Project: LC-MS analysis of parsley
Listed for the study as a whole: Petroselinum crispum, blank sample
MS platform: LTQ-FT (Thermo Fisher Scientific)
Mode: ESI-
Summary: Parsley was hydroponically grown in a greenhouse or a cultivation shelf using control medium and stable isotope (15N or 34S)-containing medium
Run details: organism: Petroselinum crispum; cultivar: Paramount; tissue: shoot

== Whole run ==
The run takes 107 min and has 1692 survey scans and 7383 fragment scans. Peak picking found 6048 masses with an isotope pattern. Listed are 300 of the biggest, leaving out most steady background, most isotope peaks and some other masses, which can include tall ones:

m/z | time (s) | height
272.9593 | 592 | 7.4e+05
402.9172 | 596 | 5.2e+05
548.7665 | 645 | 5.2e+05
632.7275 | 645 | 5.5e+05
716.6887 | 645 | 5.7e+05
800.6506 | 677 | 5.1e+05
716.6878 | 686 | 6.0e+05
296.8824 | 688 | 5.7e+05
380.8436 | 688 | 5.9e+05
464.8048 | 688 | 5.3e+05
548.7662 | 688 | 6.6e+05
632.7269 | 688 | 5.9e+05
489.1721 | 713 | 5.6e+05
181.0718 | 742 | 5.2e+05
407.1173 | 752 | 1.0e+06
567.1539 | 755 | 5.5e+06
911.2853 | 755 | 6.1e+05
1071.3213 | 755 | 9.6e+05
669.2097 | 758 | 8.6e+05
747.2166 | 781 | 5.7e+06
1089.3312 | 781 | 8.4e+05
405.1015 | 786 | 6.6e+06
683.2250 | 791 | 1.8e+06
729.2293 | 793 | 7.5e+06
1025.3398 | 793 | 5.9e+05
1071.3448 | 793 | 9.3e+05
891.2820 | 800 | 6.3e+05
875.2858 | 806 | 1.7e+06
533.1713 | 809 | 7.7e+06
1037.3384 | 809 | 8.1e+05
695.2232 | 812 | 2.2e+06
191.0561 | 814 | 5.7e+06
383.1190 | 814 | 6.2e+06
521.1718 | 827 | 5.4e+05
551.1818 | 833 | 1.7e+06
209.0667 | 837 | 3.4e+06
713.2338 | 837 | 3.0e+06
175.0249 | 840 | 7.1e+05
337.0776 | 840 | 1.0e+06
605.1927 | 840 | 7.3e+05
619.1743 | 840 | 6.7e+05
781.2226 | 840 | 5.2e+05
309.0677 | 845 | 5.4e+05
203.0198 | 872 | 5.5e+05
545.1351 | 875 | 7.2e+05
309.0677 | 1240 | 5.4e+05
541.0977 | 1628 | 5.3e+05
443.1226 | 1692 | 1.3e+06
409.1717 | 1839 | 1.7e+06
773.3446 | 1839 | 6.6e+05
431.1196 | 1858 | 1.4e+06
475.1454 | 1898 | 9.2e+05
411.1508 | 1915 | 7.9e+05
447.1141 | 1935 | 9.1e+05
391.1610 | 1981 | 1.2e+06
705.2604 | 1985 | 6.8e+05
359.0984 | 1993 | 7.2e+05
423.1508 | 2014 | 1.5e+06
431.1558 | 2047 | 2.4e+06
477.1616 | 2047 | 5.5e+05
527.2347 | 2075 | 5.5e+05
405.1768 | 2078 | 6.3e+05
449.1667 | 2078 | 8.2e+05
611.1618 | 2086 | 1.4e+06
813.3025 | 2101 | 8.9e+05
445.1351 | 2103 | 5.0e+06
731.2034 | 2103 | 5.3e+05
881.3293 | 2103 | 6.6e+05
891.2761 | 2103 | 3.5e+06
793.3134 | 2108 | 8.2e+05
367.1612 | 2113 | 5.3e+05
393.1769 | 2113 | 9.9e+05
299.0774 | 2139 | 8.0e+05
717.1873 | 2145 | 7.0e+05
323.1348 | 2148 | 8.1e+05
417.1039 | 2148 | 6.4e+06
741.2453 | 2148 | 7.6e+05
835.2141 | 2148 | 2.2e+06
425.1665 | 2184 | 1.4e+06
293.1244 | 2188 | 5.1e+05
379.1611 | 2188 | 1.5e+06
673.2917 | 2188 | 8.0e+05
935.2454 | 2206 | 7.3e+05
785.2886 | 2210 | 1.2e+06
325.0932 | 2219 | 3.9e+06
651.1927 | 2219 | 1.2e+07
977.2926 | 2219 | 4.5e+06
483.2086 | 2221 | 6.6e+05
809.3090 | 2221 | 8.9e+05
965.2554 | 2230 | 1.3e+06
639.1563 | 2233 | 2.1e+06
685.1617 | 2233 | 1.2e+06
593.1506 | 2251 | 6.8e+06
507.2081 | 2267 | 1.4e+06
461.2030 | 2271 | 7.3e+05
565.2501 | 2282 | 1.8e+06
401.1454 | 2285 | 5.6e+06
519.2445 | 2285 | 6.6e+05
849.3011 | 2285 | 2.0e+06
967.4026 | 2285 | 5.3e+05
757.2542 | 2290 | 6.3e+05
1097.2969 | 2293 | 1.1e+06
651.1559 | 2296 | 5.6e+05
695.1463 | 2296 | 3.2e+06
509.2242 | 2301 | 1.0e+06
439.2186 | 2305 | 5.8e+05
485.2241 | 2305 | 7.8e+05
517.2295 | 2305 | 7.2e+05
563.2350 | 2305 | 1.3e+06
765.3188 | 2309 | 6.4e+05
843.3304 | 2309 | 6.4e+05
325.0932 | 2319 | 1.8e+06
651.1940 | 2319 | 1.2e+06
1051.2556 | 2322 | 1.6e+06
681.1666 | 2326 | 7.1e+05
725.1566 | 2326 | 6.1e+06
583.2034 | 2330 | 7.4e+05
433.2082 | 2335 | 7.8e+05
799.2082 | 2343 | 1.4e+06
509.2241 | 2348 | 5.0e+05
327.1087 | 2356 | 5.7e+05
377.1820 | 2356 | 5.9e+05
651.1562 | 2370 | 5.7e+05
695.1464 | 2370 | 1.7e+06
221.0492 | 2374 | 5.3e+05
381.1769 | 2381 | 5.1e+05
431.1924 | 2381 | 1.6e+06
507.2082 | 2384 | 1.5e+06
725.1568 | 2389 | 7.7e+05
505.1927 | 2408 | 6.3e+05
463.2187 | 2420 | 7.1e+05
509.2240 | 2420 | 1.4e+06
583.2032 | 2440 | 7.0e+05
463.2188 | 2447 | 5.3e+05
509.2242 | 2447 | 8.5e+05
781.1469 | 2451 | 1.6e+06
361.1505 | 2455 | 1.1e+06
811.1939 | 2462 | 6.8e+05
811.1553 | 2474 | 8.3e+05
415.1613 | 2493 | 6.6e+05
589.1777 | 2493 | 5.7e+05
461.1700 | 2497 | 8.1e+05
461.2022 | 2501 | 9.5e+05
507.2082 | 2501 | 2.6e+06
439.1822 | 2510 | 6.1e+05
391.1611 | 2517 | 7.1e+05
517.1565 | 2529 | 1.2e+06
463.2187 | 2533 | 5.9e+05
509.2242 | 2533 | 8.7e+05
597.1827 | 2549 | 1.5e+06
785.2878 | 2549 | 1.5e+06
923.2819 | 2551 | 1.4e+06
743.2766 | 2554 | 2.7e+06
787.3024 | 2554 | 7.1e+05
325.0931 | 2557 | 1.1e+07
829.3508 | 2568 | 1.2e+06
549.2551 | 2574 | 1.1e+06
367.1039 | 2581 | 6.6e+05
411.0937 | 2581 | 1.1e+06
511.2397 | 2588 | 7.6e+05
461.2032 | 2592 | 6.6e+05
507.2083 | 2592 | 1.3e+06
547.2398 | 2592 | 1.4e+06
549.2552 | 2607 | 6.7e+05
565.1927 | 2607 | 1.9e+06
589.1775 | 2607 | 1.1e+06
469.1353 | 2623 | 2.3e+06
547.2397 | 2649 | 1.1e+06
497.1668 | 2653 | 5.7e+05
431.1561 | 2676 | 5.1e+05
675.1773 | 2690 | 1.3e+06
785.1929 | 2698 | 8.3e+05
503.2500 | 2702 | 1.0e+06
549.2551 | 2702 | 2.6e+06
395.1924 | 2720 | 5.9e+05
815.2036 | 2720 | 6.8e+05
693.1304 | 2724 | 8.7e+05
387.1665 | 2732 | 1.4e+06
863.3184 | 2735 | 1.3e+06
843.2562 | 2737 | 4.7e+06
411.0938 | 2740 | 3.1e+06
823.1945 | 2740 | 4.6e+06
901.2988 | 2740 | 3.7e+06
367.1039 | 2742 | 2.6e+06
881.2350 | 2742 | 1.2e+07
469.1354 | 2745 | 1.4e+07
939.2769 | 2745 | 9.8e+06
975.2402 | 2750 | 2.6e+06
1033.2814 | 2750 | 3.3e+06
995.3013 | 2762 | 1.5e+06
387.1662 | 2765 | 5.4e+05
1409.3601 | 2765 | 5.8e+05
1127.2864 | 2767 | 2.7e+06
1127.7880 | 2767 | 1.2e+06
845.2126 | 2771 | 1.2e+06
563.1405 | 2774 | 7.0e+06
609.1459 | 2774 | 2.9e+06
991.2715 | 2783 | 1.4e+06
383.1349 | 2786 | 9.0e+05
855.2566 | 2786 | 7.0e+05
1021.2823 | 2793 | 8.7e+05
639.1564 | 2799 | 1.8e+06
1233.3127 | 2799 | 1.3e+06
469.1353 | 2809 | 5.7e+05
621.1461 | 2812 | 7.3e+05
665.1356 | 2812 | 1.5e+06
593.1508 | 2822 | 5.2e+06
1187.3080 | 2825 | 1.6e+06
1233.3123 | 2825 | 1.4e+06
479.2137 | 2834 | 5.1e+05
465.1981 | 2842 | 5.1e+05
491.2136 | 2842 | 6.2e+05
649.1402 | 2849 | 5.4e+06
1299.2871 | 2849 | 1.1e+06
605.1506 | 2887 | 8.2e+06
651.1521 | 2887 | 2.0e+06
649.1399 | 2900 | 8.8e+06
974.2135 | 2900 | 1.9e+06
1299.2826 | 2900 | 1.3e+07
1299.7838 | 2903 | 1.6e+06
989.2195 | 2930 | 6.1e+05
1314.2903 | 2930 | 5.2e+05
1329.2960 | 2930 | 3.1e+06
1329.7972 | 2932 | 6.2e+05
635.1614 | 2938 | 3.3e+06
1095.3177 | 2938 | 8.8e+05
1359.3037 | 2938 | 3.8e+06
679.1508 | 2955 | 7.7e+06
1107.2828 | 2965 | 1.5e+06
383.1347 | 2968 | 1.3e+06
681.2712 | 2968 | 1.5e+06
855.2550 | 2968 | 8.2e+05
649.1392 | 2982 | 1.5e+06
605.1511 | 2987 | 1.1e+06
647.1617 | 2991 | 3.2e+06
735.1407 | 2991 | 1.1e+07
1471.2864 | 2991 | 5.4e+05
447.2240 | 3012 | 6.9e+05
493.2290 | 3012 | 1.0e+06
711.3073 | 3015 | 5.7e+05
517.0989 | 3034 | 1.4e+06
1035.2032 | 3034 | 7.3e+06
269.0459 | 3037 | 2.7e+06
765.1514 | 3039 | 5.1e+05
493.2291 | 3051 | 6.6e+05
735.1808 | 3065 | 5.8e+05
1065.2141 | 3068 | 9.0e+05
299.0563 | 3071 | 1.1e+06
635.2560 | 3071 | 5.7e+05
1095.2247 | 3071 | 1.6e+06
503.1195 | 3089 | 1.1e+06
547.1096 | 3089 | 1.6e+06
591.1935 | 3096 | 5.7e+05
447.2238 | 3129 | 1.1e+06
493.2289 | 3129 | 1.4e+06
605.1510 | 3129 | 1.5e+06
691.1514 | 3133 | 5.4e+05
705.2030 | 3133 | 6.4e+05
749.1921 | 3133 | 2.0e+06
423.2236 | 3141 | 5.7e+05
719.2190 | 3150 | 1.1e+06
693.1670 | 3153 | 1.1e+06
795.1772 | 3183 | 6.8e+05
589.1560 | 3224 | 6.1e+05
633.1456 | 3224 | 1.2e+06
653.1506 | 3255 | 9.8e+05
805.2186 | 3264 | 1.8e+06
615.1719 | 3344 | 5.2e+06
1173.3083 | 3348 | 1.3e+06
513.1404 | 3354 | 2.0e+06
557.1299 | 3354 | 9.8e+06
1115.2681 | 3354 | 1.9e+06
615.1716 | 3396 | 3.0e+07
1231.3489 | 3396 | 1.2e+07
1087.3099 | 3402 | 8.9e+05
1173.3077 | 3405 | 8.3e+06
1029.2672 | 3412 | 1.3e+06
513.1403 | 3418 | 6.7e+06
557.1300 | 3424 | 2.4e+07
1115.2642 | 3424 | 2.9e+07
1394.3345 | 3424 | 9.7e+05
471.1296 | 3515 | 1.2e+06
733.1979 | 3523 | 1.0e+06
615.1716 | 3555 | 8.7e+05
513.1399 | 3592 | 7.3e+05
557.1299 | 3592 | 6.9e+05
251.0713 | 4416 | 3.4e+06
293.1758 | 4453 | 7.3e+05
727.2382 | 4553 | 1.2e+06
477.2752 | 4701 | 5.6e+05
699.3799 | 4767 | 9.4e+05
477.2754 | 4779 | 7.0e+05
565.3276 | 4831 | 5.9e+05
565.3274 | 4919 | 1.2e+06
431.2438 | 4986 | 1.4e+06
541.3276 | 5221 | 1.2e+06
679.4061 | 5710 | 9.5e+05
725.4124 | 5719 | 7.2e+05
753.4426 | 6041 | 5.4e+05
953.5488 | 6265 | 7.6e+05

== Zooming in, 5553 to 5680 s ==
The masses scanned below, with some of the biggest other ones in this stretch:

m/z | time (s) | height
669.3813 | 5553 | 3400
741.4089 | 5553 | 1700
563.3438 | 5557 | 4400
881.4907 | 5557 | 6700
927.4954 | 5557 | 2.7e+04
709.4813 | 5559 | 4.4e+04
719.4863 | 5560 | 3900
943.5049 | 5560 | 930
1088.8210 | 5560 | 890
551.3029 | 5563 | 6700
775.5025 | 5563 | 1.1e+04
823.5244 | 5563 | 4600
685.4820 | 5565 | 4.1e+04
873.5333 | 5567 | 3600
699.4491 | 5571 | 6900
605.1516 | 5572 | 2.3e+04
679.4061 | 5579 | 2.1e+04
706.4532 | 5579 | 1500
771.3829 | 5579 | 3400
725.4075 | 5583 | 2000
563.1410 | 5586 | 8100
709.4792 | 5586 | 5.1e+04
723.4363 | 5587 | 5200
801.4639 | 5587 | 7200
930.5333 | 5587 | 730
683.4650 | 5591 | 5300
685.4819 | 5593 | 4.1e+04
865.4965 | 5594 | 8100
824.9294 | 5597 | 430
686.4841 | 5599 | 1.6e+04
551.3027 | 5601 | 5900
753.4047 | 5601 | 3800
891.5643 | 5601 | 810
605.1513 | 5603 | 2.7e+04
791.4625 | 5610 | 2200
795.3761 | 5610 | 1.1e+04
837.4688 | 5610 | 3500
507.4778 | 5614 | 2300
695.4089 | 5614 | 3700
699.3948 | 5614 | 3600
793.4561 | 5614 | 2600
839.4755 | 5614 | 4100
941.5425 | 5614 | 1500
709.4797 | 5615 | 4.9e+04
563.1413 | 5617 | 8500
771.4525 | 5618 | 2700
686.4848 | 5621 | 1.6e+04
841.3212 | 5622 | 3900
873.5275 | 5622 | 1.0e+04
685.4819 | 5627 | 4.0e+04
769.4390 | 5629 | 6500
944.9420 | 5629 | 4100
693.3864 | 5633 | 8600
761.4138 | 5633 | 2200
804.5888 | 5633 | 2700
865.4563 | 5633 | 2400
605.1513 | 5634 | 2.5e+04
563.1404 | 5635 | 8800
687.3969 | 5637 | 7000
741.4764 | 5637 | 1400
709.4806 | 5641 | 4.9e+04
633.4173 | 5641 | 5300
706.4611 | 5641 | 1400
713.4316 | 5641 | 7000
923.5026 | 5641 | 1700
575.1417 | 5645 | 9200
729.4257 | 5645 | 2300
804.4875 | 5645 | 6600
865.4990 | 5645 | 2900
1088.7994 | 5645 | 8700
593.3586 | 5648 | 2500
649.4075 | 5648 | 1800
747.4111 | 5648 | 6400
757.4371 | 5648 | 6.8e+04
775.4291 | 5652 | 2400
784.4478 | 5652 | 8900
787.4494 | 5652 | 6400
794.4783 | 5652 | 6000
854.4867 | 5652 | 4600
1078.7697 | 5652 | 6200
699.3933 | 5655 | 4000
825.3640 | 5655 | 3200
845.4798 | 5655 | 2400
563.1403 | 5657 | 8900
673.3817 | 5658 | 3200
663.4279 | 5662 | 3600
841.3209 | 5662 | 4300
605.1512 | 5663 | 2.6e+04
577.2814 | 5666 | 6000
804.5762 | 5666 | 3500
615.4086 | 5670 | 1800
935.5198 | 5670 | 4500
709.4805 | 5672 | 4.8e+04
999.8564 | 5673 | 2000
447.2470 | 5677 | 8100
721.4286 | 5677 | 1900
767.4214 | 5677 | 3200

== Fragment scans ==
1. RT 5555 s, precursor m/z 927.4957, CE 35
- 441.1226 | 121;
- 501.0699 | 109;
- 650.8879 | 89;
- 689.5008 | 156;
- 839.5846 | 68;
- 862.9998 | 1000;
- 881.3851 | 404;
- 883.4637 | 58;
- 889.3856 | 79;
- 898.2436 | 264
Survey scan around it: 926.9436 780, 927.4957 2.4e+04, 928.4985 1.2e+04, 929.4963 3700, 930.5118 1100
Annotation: Ion formula probably C47H75O18-. A better scan would help confirm this. Some main peaks are unassigned, so the spectrum may be mixed.

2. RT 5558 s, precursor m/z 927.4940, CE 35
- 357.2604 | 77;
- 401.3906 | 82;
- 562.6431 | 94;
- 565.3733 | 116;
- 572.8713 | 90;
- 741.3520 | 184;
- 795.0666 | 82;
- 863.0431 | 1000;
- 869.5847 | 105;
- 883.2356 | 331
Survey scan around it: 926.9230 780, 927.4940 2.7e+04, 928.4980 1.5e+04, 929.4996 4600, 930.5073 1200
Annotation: Ion formula probably C47H75O18-. A better scan would help confirm this. Some main peaks are unassigned, so the spectrum may be mixed.

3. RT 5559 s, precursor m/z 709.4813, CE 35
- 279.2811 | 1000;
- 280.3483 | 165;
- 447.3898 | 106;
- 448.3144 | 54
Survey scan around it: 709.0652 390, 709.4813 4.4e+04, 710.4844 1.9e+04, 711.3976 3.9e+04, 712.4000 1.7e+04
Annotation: Ion formula probably C40H70O8P-. A better scan would help confirm this. Some main peaks are unassigned, so the spectrum may be mixed.

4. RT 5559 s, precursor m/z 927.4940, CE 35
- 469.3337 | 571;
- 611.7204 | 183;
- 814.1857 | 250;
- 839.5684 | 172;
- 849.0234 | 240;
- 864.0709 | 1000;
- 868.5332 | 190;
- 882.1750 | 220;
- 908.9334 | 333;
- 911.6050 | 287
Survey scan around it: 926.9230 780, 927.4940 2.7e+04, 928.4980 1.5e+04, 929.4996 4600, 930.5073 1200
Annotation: Ion formula probably C47H75O18-. A better scan would help confirm this. Some main peaks are unassigned, so the spectrum may be mixed.

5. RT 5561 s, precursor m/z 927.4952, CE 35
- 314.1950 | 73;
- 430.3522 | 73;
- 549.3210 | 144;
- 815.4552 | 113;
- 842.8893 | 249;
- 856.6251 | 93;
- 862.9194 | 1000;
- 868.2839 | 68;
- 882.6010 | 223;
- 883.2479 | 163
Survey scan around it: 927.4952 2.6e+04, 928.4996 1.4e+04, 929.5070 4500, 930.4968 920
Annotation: Ion formula probably C47H75O18-. A better scan would help confirm this. Some main peaks are unassigned, so the spectrum may be mixed.

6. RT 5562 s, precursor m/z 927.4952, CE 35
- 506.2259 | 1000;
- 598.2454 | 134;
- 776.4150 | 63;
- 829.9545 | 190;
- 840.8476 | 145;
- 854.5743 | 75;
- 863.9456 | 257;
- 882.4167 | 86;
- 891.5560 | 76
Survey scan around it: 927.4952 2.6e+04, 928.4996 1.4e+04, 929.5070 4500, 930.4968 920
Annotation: Ion formula probably C47H75O18-. A better scan would help confirm this.
Fragment ions: 598.2454 C25H42O16-• | 506.2259 C37H30O2-•

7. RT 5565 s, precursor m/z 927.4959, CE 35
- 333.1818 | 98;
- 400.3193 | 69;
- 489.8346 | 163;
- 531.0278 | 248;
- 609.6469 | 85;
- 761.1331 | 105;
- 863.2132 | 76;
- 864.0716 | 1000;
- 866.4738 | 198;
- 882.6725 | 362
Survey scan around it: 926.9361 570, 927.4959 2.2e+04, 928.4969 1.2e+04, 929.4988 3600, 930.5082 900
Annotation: Ion formula probably C47H75O18-. A better scan would help confirm this. Some main peaks are unassigned, so the spectrum may be mixed.

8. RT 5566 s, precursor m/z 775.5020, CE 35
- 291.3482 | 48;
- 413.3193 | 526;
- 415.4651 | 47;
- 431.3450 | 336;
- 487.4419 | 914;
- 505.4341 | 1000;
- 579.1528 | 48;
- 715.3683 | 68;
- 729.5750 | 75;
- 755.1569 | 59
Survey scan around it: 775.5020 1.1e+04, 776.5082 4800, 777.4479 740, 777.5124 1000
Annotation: Ion formula probably C44H71O11-. A better scan would help confirm this.

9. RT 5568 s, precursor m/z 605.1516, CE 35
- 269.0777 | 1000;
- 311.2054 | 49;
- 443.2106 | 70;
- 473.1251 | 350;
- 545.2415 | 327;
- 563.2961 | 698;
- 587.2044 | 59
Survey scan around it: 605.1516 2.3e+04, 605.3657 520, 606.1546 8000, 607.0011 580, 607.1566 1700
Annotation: Ion formula probably C28H29O15-. Some main peaks are unassigned, so the spectrum may be mixed.

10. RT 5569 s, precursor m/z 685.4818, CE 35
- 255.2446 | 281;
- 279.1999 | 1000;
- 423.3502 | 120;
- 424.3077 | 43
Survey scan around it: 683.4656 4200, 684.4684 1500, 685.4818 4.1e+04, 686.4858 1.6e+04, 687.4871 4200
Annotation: Ranked ion formulas (unconfirmed): C40H65N2O7-, score 0.11. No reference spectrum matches.

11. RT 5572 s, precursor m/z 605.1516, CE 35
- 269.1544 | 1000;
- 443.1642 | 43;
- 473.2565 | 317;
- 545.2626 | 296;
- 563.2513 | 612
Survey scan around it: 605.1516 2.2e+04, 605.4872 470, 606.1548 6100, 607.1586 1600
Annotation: Ion formula probably C28H29O15-. A better scan would help confirm this. Some main peaks are unassigned, so the spectrum may be mixed.

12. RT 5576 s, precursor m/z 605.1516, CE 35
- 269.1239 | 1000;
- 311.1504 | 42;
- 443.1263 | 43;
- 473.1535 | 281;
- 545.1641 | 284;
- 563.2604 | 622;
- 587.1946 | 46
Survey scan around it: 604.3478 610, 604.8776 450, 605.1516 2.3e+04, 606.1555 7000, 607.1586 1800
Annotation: Ion formula probably C28H29O15-. A better scan would help confirm this.

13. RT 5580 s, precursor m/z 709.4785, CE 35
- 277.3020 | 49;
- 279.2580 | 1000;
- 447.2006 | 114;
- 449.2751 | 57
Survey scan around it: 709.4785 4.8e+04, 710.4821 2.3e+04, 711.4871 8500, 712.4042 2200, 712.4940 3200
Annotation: Ion formula probably C40H70O8P-. A better scan would help confirm this. Some main peaks are unassigned, so the spectrum may be mixed.

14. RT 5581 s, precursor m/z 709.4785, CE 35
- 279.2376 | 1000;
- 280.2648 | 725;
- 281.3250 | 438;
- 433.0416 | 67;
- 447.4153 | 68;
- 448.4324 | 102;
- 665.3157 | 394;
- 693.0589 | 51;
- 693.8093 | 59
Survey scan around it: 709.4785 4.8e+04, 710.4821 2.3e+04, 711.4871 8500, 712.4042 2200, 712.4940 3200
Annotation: Ion formula probably C40H70O8P-. A better scan would help confirm this. Some main peaks are unassigned, so the spectrum may be mixed.

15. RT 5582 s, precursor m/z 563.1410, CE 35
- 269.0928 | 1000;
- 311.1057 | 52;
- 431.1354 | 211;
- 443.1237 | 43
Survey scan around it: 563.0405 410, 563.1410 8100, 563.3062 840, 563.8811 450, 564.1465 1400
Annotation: Composition C26H27O14-; not identified further. A better scan would help confirm this. Some main peaks are unassigned, so the spectrum may be mixed.

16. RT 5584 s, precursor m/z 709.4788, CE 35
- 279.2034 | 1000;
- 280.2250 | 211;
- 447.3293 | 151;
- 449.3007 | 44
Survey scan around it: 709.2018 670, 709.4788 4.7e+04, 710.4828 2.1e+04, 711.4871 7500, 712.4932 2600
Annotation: Ion formula probably C40H70O8P-. A better scan would help confirm this. Some main peaks are unassigned, so the spectrum may be mixed.

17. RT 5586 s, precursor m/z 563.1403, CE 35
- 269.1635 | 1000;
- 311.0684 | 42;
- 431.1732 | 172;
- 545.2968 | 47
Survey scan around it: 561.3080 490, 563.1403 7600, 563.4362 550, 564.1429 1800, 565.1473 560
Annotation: Composition C26H27O14-; not identified further. A better scan would help confirm this. Some main peaks are unassigned, so the spectrum may be mixed.

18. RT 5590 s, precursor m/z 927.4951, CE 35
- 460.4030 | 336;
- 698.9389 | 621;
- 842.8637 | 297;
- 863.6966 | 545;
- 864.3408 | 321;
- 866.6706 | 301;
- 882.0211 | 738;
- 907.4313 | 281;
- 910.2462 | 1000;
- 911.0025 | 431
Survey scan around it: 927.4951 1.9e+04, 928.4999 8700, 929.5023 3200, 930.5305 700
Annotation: Ion formula probably C47H75O18-. A better scan would help confirm this. Some main peaks are unassigned, so the spectrum may be mixed.

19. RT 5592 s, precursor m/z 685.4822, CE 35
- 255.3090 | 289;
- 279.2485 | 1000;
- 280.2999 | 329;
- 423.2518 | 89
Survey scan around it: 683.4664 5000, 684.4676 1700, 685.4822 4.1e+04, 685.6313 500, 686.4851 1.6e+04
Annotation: Ion formula probably C38H70O8P-. A better scan would help confirm this.

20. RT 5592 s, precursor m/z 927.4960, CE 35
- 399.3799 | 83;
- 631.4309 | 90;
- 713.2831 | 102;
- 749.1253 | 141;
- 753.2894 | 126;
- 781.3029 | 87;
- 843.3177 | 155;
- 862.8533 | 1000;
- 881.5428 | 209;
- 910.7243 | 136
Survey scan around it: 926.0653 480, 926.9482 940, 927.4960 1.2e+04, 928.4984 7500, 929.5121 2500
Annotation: Ion formula probably C47H75O18-. A better scan would help confirm this. Some main peaks are unassigned, so the spectrum may be mixed.

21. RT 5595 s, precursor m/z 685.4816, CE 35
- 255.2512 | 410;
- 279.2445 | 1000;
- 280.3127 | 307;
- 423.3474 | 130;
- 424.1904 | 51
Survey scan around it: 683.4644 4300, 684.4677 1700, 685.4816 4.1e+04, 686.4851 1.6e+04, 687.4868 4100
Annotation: Ion formula probably C38H70O8P-. A better scan would help confirm this.

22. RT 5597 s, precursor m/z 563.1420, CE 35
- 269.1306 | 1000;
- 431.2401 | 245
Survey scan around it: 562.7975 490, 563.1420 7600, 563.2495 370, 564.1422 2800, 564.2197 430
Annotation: Composition C26H27O14-; not identified further. A better scan would help confirm this. Some main peaks are unassigned, so the spectrum may be mixed.

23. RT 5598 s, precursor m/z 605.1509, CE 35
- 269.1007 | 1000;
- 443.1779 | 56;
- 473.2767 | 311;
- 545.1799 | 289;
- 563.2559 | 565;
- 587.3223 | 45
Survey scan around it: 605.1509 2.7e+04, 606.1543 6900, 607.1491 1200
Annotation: Composition C28H29O15-; not identified further. A better scan would help confirm this. Some main peaks are unassigned, so the spectrum may be mixed.

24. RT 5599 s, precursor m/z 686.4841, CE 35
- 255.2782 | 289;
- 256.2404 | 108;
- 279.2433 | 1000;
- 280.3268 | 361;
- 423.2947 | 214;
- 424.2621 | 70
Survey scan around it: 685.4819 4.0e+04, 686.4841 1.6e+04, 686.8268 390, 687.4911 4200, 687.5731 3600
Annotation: Ion formula probably C38H70O8P-. The selected precursor is its M+1 isotope peak.

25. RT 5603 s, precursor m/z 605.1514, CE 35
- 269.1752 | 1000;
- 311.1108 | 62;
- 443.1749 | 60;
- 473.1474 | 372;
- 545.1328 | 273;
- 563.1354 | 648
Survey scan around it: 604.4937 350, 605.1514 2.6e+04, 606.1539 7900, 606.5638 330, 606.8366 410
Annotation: Composition C28H29O15-; not identified further.

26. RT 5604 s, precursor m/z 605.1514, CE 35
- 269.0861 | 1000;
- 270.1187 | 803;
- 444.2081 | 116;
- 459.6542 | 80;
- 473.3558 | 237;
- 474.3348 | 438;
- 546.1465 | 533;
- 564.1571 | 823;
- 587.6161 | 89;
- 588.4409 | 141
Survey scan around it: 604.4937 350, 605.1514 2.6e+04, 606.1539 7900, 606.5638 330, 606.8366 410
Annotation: Ion formula probably C28H29O15-. Some main peaks are unassigned, so the spectrum may be mixed.

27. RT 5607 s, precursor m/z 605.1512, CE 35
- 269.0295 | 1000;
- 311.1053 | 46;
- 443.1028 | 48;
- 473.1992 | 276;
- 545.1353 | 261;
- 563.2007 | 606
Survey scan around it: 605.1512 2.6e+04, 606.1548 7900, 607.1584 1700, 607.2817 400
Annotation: Ion formula probably C28H29O15-.

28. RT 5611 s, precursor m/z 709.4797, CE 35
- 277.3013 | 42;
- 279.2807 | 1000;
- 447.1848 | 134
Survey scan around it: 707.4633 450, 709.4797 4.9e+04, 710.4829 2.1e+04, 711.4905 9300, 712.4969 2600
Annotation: Ion formula probably C40H70O8P-. A better scan would help confirm this. Some main peaks are unassigned, so the spectrum may be mixed.

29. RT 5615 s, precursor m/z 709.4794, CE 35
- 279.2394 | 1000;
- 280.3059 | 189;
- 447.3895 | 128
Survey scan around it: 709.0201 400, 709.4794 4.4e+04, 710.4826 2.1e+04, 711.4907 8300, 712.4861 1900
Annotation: Ion formula probably C40H70O8P-. A better scan would help confirm this. Some main peaks are unassigned, so the spectrum may be mixed.

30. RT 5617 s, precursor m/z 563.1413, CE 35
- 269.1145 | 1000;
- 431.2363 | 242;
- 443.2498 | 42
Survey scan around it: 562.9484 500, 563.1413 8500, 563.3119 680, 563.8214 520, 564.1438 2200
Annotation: Ion formula probably C26H27O14-. A better scan would help confirm this. Some main peaks are unassigned, so the spectrum may be mixed.

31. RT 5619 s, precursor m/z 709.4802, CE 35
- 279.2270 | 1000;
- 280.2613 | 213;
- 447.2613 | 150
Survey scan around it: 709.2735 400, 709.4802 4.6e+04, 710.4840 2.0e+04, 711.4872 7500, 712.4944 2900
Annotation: Ion formula probably C40H70O8P-. A better scan would help confirm this.

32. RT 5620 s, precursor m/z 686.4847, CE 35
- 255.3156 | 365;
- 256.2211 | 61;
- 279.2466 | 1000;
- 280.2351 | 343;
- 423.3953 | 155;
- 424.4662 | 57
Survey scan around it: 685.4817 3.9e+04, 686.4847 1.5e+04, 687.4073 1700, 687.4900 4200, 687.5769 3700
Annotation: Tentatively CCCCCC=CCC=CCCCCCCCC(=O)OC(COC(=O)CCCCCCCCCCCCCCC)COP(=O)(O)OC or a related isomer (C38H71O8P, [M-H]-). The selected precursor is its M+1 isotope peak.

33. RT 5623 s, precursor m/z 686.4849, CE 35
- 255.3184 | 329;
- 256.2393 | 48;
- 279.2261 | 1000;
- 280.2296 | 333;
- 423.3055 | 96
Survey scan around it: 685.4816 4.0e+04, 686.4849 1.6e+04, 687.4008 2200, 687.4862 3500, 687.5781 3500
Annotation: Ion formula probably C38H70O8P-. The selected precursor is its M+1 isotope peak.

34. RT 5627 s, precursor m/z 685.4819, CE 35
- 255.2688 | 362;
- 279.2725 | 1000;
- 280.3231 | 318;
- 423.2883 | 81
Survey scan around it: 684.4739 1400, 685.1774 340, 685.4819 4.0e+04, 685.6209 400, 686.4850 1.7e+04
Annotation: Ion formula probably C38H70O8P-. A better scan would help confirm this. Some main peaks are unassigned, so the spectrum may be mixed.

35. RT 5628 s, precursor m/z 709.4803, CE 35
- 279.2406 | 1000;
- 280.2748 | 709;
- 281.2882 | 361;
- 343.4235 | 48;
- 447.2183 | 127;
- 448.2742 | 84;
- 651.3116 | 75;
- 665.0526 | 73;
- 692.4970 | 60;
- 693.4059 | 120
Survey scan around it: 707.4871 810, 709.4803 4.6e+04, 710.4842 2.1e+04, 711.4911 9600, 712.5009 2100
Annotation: Ion formula probably C40H70O8P-. A better scan would help confirm this. Some main peaks are unassigned, so the spectrum may be mixed.

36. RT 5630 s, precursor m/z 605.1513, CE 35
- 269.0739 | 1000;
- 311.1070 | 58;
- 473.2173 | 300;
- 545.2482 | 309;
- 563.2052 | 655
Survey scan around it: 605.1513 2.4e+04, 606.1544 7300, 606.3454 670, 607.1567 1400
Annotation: Ion formula probably C28H29O15-. A better scan would help confirm this. Some main peaks are unassigned, so the spectrum may be mixed.

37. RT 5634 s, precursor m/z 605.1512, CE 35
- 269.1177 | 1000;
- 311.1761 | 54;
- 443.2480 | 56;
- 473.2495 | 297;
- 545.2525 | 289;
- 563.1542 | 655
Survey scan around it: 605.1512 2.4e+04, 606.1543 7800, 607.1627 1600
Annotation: Ion formula probably C28H29O15-. A better scan would help confirm this. Some main peaks are unassigned, so the spectrum may be mixed.

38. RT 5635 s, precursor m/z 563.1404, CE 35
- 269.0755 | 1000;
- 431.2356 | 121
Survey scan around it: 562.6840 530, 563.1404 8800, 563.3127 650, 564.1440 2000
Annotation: Ion formula probably C26H27O14-. Some main peaks are unassigned, so the spectrum may be mixed.

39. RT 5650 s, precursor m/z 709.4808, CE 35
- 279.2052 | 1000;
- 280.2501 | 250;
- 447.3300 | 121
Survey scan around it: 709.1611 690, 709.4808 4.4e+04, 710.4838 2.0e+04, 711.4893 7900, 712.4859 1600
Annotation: Ion formula probably C40H70O8P-. A better scan would help confirm this. Some main peaks are unassigned, so the spectrum may be mixed.

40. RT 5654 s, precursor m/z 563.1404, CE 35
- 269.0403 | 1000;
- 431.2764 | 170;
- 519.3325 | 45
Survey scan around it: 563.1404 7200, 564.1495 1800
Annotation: Ion C26H27O14-, likely [M-H]- of C26H28O14; structure open.
Structure candidates for C26H28O14 [M-H]-, most likely first: 0.28 Apiin, O=c1cc(-c2ccc(O)cc2)oc2cc(OC3OC(CO)C(O)C(O)C3OC3OCC(O)(CO)C3O)cc(O)c12 | 0.05 Ambocin, O=c1c(-c2ccc(O)cc2)coc2cc(OC3OC(COC4OCC(O)(CO)C4O)C(O)C(O)C3O)cc(O)c12 | 0.67 something else

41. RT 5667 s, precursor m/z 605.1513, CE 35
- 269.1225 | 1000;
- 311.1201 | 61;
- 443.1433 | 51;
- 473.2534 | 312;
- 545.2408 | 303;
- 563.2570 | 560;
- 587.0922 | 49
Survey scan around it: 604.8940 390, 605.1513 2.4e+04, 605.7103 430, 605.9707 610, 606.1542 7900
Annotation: Ion formula probably C28H29O15-. A better scan would help confirm this. Some main peaks are unassigned, so the spectrum may be mixed.

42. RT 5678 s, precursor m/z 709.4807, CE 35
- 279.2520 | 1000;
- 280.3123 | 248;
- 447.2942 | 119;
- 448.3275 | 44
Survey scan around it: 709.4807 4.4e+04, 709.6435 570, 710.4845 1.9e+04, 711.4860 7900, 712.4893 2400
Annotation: Ion formula probably C40H70O8P-. A better scan would help confirm this. Some main peaks are unassigned, so the spectrum may be mixed.

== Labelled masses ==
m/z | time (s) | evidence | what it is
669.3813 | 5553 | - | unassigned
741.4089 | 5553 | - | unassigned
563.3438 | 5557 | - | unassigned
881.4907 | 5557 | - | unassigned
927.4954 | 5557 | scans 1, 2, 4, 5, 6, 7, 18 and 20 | tentatively C47H75O18- (the spectrum may be mixed)
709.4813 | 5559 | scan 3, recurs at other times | tentatively C40H70O8P- (the spectrum may be mixed) (perhaps background, or a peak's tail)
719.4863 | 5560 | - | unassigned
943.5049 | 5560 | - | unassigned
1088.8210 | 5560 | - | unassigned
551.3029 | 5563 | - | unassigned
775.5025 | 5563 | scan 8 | tentatively C44H71O11-
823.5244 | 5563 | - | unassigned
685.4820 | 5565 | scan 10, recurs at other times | unassigned (perhaps background, or a peak's tail)
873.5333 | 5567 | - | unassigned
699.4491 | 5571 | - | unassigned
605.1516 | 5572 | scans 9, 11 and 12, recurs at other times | tentatively C28H29O15- (the spectrum may be mixed) (perhaps background, or a peak's tail)
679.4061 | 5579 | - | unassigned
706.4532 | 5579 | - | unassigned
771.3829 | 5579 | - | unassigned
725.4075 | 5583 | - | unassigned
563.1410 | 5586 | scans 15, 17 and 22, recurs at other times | probably C26H27O14- (the spectrum may be mixed) (perhaps background, or a peak's tail)
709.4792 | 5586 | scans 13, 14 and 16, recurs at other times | tentatively C40H70O8P- (the spectrum may be mixed) (perhaps background, or a peak's tail)
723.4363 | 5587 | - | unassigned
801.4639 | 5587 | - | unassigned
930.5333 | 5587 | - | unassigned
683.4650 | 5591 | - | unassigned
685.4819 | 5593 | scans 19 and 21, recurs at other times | tentatively C38H70O8P- (perhaps background, or a peak's tail)
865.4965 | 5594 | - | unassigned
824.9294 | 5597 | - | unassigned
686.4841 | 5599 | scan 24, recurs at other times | perhaps an isotope peak of C38H70O8P- (perhaps background, or a peak's tail)
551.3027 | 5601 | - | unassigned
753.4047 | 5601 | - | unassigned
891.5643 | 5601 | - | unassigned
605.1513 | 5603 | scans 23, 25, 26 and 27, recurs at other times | probably C28H29O15- (the spectrum may be mixed) (perhaps background, or a peak's tail)
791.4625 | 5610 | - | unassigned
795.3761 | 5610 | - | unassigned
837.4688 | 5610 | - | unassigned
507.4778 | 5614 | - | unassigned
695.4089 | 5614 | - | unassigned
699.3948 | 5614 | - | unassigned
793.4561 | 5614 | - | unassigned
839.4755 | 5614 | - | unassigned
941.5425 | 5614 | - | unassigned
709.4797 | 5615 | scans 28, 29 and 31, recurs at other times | tentatively C40H70O8P- (the spectrum may be mixed) (perhaps background, or a peak's tail)
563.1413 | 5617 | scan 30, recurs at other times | tentatively C26H27O14- (the spectrum may be mixed) (perhaps background, or a peak's tail)
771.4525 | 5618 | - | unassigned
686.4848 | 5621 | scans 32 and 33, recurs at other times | perhaps an isotope peak of C38H70O8P- (perhaps background, or a peak's tail)
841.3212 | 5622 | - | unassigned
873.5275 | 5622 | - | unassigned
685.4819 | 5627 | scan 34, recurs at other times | tentatively C38H70O8P- (the spectrum may be mixed) (perhaps background, or a peak's tail)
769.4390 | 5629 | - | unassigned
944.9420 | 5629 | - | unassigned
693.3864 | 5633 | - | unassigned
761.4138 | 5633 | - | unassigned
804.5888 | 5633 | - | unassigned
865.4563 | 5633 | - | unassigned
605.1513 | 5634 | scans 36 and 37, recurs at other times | tentatively C28H29O15- (the spectrum may be mixed) (perhaps background, or a peak's tail)
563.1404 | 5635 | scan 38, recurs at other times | tentatively C26H27O14- (the spectrum may be mixed) (perhaps background, or a peak's tail)
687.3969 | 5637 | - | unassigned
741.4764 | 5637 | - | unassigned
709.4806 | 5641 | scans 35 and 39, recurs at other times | tentatively C40H70O8P- (the spectrum may be mixed) (perhaps background, or a peak's tail)
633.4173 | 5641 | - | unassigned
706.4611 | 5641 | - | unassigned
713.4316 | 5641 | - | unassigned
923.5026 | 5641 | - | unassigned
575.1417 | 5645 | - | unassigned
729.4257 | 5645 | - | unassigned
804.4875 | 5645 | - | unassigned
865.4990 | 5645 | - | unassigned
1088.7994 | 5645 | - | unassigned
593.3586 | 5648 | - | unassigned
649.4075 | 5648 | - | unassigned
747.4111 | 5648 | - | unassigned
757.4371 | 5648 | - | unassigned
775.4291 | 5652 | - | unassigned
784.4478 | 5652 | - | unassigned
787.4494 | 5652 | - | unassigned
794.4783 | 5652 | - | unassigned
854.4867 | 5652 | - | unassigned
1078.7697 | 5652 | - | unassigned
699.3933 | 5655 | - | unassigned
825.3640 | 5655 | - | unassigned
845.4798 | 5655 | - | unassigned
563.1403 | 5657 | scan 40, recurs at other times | probably C26H28O14 [M-H]- (perhaps background, or a peak's tail)
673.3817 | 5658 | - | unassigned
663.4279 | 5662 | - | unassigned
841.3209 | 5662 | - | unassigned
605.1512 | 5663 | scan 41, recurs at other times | tentatively C28H29O15- (the spectrum may be mixed) (perhaps background, or a peak's tail)
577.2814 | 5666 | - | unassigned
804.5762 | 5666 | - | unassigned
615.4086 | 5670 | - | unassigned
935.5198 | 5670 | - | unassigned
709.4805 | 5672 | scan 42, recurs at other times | tentatively C40H70O8P- (the spectrum may be mixed) (perhaps background, or a peak's tail)
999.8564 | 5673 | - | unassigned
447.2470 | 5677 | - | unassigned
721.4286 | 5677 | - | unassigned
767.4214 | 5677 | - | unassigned